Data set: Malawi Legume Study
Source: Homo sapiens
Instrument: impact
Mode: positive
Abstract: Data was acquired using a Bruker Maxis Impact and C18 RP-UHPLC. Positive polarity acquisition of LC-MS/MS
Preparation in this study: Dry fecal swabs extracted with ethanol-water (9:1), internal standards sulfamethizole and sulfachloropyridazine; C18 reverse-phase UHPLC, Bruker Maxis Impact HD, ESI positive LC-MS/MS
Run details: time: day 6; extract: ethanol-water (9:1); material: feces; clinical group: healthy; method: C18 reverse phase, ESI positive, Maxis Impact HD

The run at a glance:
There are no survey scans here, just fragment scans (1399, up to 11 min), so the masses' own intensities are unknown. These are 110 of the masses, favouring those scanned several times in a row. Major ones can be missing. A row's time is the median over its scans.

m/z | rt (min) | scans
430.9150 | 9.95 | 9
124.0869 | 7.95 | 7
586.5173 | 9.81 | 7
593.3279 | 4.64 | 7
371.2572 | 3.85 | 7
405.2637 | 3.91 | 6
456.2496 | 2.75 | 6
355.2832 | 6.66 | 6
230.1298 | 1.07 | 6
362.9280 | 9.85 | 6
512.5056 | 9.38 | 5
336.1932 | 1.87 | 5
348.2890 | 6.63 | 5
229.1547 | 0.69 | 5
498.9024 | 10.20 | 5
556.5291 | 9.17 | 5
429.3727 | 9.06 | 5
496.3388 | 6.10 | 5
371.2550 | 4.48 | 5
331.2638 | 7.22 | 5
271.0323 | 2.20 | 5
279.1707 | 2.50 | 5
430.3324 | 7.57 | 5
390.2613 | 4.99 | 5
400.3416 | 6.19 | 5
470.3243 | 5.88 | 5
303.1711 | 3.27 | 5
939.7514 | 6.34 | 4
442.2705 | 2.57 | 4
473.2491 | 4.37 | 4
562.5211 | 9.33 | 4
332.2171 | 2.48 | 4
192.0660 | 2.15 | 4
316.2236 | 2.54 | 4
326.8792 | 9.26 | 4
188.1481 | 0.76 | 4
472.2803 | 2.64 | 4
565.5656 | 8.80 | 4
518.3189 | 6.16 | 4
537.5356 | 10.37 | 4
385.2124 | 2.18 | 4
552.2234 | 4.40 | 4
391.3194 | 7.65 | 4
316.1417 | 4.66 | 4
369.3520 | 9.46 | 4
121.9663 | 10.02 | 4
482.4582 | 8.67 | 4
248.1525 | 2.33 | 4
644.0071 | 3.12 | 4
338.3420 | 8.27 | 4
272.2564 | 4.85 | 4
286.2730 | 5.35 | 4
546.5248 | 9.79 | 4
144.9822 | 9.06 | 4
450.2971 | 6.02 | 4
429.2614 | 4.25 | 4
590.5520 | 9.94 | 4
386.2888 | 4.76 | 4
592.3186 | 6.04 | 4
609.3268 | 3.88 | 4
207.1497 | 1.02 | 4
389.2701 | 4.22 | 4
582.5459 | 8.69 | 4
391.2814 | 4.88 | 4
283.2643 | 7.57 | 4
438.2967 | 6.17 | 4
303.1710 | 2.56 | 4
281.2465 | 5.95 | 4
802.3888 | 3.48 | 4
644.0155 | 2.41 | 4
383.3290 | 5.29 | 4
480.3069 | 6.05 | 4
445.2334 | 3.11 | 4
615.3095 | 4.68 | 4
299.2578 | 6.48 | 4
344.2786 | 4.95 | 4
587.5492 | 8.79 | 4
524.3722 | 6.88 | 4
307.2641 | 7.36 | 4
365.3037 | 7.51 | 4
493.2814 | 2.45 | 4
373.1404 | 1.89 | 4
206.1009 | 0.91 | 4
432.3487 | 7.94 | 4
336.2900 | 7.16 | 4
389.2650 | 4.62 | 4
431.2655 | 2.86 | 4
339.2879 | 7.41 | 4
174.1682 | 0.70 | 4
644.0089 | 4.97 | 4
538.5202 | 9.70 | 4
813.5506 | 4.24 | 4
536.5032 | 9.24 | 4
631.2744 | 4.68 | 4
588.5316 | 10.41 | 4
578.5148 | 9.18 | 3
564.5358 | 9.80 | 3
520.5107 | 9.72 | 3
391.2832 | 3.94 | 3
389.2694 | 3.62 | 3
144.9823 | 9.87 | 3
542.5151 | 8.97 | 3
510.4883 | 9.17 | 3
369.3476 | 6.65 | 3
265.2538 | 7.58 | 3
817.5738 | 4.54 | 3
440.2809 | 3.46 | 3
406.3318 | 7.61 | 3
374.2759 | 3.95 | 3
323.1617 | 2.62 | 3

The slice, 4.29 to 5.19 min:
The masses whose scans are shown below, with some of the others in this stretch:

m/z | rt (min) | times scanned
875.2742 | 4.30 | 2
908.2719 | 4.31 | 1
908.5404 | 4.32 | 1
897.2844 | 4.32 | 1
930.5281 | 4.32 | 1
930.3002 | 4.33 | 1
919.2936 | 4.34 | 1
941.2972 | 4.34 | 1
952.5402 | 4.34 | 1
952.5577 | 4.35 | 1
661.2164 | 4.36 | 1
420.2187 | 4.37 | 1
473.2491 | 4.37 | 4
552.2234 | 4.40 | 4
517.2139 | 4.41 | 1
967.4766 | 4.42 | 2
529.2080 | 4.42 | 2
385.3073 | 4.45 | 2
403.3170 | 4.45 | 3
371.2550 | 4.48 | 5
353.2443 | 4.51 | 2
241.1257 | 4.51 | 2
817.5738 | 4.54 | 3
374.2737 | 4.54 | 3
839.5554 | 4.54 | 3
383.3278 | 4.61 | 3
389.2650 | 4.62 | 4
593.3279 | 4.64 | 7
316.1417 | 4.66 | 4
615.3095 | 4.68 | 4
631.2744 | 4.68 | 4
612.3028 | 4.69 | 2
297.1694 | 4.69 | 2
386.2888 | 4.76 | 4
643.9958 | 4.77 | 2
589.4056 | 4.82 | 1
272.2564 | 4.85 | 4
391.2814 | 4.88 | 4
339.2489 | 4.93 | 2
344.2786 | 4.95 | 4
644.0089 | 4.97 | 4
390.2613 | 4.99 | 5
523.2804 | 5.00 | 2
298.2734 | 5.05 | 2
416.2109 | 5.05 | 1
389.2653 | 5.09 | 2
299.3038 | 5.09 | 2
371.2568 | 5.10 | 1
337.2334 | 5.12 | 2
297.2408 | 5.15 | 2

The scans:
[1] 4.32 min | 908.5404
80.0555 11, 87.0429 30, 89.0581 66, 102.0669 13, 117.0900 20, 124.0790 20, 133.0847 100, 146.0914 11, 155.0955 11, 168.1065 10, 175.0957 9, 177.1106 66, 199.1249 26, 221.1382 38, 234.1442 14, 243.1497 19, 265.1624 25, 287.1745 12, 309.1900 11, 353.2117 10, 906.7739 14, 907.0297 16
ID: Best ion formula, uncertain: C48H78NO15+. This scan alone may not settle the call.
Annotated peaks: 353.2117 = C23H29O3+; 309.1900 = C14H29O7+; 265.1624 = C12H25O6+; 221.1382 = C10H21O5+; 177.1106 = C8H17O4+; 175.0957 = C8H15O4+; 133.0847 = C6H13O3+; 117.0900 = C6H13O2+; 87.0429 = C4H7O2+

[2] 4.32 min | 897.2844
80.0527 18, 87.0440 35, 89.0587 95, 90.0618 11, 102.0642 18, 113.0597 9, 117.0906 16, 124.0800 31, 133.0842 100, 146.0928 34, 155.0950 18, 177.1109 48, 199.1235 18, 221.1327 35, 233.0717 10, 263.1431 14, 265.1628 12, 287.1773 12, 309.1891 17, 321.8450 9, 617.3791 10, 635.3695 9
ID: By mass alone: 89.0587 C4H9O2+, 87.0440 C4H7O2+.

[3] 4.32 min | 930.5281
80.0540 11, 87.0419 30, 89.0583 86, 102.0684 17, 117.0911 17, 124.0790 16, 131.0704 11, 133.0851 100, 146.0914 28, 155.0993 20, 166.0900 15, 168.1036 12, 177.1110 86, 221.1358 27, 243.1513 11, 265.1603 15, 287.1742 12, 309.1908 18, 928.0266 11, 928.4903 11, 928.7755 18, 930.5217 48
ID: By mass alone: 146.0914 C5H12N3O2+, 89.0583 C4H9O2+.

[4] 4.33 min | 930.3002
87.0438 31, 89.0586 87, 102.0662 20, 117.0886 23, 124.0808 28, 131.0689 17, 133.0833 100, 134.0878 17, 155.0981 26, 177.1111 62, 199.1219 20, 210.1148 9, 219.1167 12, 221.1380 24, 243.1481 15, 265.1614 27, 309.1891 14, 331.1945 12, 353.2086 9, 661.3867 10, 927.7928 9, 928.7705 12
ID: By mass alone: 89.0586 C4H9O2+, 87.0438 C4H7O2+.

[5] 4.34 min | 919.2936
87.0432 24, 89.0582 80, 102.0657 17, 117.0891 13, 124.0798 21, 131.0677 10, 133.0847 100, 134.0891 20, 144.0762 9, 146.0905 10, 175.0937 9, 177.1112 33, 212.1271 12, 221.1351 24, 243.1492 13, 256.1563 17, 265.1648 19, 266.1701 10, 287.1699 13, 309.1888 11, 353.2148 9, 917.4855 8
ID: By mass alone: 87.0432 C4H7O2+.

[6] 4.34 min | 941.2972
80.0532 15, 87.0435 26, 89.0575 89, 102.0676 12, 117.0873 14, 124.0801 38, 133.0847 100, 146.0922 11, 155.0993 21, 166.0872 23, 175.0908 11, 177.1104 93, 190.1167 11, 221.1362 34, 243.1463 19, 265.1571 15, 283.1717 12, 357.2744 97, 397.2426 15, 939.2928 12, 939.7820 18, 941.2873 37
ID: By mass alone: 166.0872 C9H12NO2+, 87.0435 C4H7O2+.

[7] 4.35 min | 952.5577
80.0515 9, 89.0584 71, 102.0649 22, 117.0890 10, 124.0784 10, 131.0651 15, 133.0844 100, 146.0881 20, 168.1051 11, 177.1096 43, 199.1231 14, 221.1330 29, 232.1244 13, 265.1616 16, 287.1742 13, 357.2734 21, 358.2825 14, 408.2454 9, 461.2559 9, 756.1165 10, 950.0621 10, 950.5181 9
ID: Best ion formula, uncertain: C52H83KNO12+. Another ion of the same compound would help confirm this.
Annotated peaks: 221.1330 = C17H17+

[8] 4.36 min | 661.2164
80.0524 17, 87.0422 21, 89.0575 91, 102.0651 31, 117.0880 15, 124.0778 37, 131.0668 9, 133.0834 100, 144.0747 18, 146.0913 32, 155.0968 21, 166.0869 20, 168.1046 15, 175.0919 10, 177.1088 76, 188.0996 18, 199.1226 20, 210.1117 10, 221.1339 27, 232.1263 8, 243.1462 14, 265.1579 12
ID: By mass alone: 146.0913 C5H12N3O2+, 102.0651 C3H8N3O+.

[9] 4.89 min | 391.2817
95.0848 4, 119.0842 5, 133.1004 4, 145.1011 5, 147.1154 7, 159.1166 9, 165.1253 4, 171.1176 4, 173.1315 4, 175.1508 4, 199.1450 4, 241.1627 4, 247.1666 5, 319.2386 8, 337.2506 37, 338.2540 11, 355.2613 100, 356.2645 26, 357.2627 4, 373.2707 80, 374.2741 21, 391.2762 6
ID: [M+H]+ of C24H38O4; best candidate, uncertain: 12-Ketolithocholic acid, CC(CCC(=O)O)C1CCC2C3CCC4CC(O)CCC4(C)C3CC(=O)C12C. Class: Steroids and steroid derivatives.
Chance of each structure for C24H38O4 [M+H]+: 12-Ketolithocholic acid, CC(CCC(=O)O)C1CCC2C3CCC4CC(O)CCC4(C)C3CC(=O)C12C 57%; CC(CCC(=O)O)C1CCC2C3CCC4CCCCC4(C)C3C(=O)C(O)C12C 7%; 3beta-Hydroxy-11-oxo-5beta-cholan-24-oic Acid, CC(CCC(=O)O)C1CCC2C3CCC4CC(O)CCC4(C)C3C(=O)CC12C 4%; 3a,7k-chenodeoxy-cholic-acid, CC(CCC(=O)O)C1CCC2C3C(=O)CC4CC(O)CCC4(C)C3CCC12C 4%; 7beta-Hydroxy-12-oxo-5beta-cholan-24-oic Acid, CC(CCC(=O)O)C1CCC2C3C(O)CC4CCCCC4(C)C3CC(=O)C12C 4%; other 24%
Annotated peaks: 373.2707 = C24H37O3+; 355.2613 = C24H35O2+; 337.2506 = C24H33O+; 173.1315 = C13H17+; 159.1166 = C12H15+; 147.1154 = C11H15+; 145.1011 = C11H13+; 119.0842 = C9H11+; 95.0848 = C7H11+

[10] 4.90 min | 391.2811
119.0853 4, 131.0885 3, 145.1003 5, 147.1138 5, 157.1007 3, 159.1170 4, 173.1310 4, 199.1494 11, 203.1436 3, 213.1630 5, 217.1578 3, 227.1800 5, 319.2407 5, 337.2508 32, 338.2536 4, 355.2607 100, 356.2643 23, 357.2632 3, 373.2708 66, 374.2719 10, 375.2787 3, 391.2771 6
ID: Ion formula C24H39O4+; adduct and structure open. This scan alone may not settle the call.
Annotated peaks: 373.2708 = C24H37O3+; 355.2607 = C24H35O2+; 337.2508 = C24H33O+; 319.2407 = C24H31+; 227.1800 = C17H23+; 213.1630 = C16H21+; 173.1310 = C13H17+; 159.1170 = C12H15+; 145.1003 = C11H13+

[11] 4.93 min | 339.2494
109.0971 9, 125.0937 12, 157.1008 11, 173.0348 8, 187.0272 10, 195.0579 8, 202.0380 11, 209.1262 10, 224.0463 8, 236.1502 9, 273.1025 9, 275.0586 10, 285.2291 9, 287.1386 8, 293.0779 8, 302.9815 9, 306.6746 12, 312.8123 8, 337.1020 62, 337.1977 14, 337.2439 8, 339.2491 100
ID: Best ion formula, uncertain: C18H36NaO4+. This scan alone may not settle the call.

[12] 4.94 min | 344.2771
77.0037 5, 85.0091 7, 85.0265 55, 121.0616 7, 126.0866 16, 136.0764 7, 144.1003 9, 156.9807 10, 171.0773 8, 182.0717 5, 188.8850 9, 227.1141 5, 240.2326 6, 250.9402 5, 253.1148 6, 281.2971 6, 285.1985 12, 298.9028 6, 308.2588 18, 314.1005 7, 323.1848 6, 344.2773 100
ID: Ion formula C19H38NO4+; adduct and structure open. This scan alone may not settle the call.

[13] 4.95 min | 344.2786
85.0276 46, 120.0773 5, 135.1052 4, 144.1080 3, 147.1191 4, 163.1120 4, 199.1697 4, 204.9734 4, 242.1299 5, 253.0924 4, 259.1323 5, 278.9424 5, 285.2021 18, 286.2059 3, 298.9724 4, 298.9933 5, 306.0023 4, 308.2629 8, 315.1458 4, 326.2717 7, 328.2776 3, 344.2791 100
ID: Best ion formula, uncertain: C19H38NO4+.

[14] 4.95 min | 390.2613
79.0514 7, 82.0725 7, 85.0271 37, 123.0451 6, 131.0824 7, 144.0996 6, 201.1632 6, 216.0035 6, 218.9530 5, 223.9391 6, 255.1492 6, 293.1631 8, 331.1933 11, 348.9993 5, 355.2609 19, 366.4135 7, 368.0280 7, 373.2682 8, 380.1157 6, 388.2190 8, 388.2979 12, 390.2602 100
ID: Best ion formula, uncertain: C23H36NO4+. This scan alone may not settle the call.

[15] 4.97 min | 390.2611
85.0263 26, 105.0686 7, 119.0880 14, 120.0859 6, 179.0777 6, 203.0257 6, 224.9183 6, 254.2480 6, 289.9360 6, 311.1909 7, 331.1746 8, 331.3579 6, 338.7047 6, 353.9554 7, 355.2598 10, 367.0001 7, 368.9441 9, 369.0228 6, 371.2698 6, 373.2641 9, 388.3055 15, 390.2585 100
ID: Unknown.

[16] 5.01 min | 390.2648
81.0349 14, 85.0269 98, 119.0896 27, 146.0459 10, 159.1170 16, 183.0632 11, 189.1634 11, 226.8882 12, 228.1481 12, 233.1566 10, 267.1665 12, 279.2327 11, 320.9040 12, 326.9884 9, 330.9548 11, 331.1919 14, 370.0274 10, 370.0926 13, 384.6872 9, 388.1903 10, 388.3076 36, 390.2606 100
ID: Best ion formula, uncertain: C23H36NO4+. This scan alone may not settle the call. Much of the strong signal is not assigned to this ion.

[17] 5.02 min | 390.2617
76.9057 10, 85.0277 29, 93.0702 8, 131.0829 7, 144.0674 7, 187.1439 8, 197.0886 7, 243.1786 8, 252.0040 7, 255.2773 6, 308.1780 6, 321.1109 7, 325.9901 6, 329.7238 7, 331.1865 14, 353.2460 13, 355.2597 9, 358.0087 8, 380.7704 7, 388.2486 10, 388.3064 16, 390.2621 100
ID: Best ion formula, uncertain: C23H36NO4+. This scan alone may not settle the call.

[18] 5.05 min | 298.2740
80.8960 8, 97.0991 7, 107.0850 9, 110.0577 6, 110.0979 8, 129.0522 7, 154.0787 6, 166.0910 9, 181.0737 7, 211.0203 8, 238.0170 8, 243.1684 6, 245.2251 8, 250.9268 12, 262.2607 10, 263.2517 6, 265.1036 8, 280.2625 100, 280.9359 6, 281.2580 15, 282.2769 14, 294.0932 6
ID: Ion formula C18H36NO2+; adduct and structure open.
Annotated peaks: 280.2625 = C18H34NO+; 245.2251 = C18H29+; 107.0850 = C8H11+

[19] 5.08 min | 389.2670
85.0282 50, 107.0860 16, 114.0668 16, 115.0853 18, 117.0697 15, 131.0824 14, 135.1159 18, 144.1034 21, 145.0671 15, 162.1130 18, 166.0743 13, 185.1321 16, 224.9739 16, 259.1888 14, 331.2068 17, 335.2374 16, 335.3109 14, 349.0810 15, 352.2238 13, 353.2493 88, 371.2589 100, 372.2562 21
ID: Best ion formula, uncertain: C24H37O4+. Class: Steroids and steroid derivatives.
Chance of each structure for C24H36O4 [M+H]+: 3,12-Diketocholanic acid, CC(CCC(=O)O)C1CCC2C3CCC4CC(=O)CCC4(C)C3CC(=O)C12C 19%; other 81%
Annotated peaks: 371.2589 = C24H35O3+; 353.2493 = C24H33O2+; 335.2374 = C24H31O+; 259.1888 = C14H27O4+; 185.1321 = C14H17+; 135.1159 = C10H15+; 117.0697 = C9H9+; 107.0860 = C8H11+; 85.0282 = C4H5O2+

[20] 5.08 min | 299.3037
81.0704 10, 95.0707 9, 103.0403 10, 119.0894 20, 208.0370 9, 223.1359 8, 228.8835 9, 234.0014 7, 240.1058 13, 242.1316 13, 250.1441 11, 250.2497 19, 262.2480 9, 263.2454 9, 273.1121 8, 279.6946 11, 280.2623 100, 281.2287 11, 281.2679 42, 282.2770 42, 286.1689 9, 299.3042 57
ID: Best ion formula, uncertain: C18H39N2O+. This scan alone may not settle the call. Much of the strong signal is not assigned to this ion.

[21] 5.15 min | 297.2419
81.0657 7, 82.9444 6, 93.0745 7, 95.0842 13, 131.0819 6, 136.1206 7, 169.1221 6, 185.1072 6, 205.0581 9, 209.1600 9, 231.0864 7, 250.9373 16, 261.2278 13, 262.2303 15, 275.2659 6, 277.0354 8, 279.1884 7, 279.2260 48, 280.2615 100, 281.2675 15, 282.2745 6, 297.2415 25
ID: Best ion formula, uncertain: C18H33O3+. Much of the strong signal is not assigned to this ion.

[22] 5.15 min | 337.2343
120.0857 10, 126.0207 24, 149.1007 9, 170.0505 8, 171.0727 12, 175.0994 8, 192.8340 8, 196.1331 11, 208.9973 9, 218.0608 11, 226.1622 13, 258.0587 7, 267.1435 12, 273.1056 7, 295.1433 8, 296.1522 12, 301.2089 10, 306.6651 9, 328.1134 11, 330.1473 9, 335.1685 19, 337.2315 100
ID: Best ion formula, uncertain: C18H34NaO4+. Another ion of the same compound would help confirm this.

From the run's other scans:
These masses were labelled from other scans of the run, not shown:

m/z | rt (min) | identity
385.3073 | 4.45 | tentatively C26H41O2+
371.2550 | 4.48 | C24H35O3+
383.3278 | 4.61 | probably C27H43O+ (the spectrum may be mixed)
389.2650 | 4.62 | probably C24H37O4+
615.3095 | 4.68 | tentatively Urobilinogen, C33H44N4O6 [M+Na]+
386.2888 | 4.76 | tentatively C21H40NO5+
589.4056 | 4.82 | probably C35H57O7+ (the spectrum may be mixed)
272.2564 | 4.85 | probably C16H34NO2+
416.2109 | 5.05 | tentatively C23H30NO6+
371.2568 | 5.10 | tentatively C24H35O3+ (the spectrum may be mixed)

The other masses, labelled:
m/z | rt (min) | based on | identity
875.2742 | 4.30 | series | probably a PEG-type polymer or detergent, one of a series with steps of C2H4O
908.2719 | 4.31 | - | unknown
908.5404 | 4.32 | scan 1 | tentatively C48H78NO15+
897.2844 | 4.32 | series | probably a PEG-type polymer or detergent, one of a series with steps of C2H4O
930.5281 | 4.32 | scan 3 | unknown
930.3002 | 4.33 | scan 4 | unknown
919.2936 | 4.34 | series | probably a PEG-type polymer or detergent, one of a series with steps of C2H4O
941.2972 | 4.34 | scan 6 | unknown
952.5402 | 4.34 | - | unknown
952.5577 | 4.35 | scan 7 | tentatively C52H83KNO12+
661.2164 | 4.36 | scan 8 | unknown
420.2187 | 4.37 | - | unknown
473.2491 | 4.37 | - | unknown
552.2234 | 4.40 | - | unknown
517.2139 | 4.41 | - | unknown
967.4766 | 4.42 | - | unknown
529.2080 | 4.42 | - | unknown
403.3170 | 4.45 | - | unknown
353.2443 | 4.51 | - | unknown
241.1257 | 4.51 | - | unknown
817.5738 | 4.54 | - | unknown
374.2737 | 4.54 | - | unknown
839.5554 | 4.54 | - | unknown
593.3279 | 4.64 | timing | probably [M+H]+ of the molecule that gives 615.3095 (tentatively Urobilinogen)
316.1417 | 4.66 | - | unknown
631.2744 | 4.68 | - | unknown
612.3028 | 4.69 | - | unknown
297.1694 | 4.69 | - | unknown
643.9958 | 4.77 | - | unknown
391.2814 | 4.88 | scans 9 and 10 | tentatively 12-Ketolithocholic acid, C24H38O4 [M+H]+
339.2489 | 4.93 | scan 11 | tentatively C18H36NaO4+
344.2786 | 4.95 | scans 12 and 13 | probably C19H38NO4+
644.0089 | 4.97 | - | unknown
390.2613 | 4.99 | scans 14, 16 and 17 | tentatively C23H36NO4+
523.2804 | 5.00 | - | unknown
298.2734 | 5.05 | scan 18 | C18H36NO2+
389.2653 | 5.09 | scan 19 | tentatively C24H37O4+
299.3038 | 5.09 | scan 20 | tentatively C18H39N2O+ (the spectrum may be mixed)
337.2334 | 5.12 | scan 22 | tentatively C18H34NaO4+
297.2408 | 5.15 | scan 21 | tentatively C18H33O3+ (the spectrum may be mixed)

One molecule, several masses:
- At 4.68 min, 2 masses probably come from one molecule, tentatively Urobilinogen (C33H44N4O6): 615.3095 [M+Na]+ and 593.3279 [M+H]+.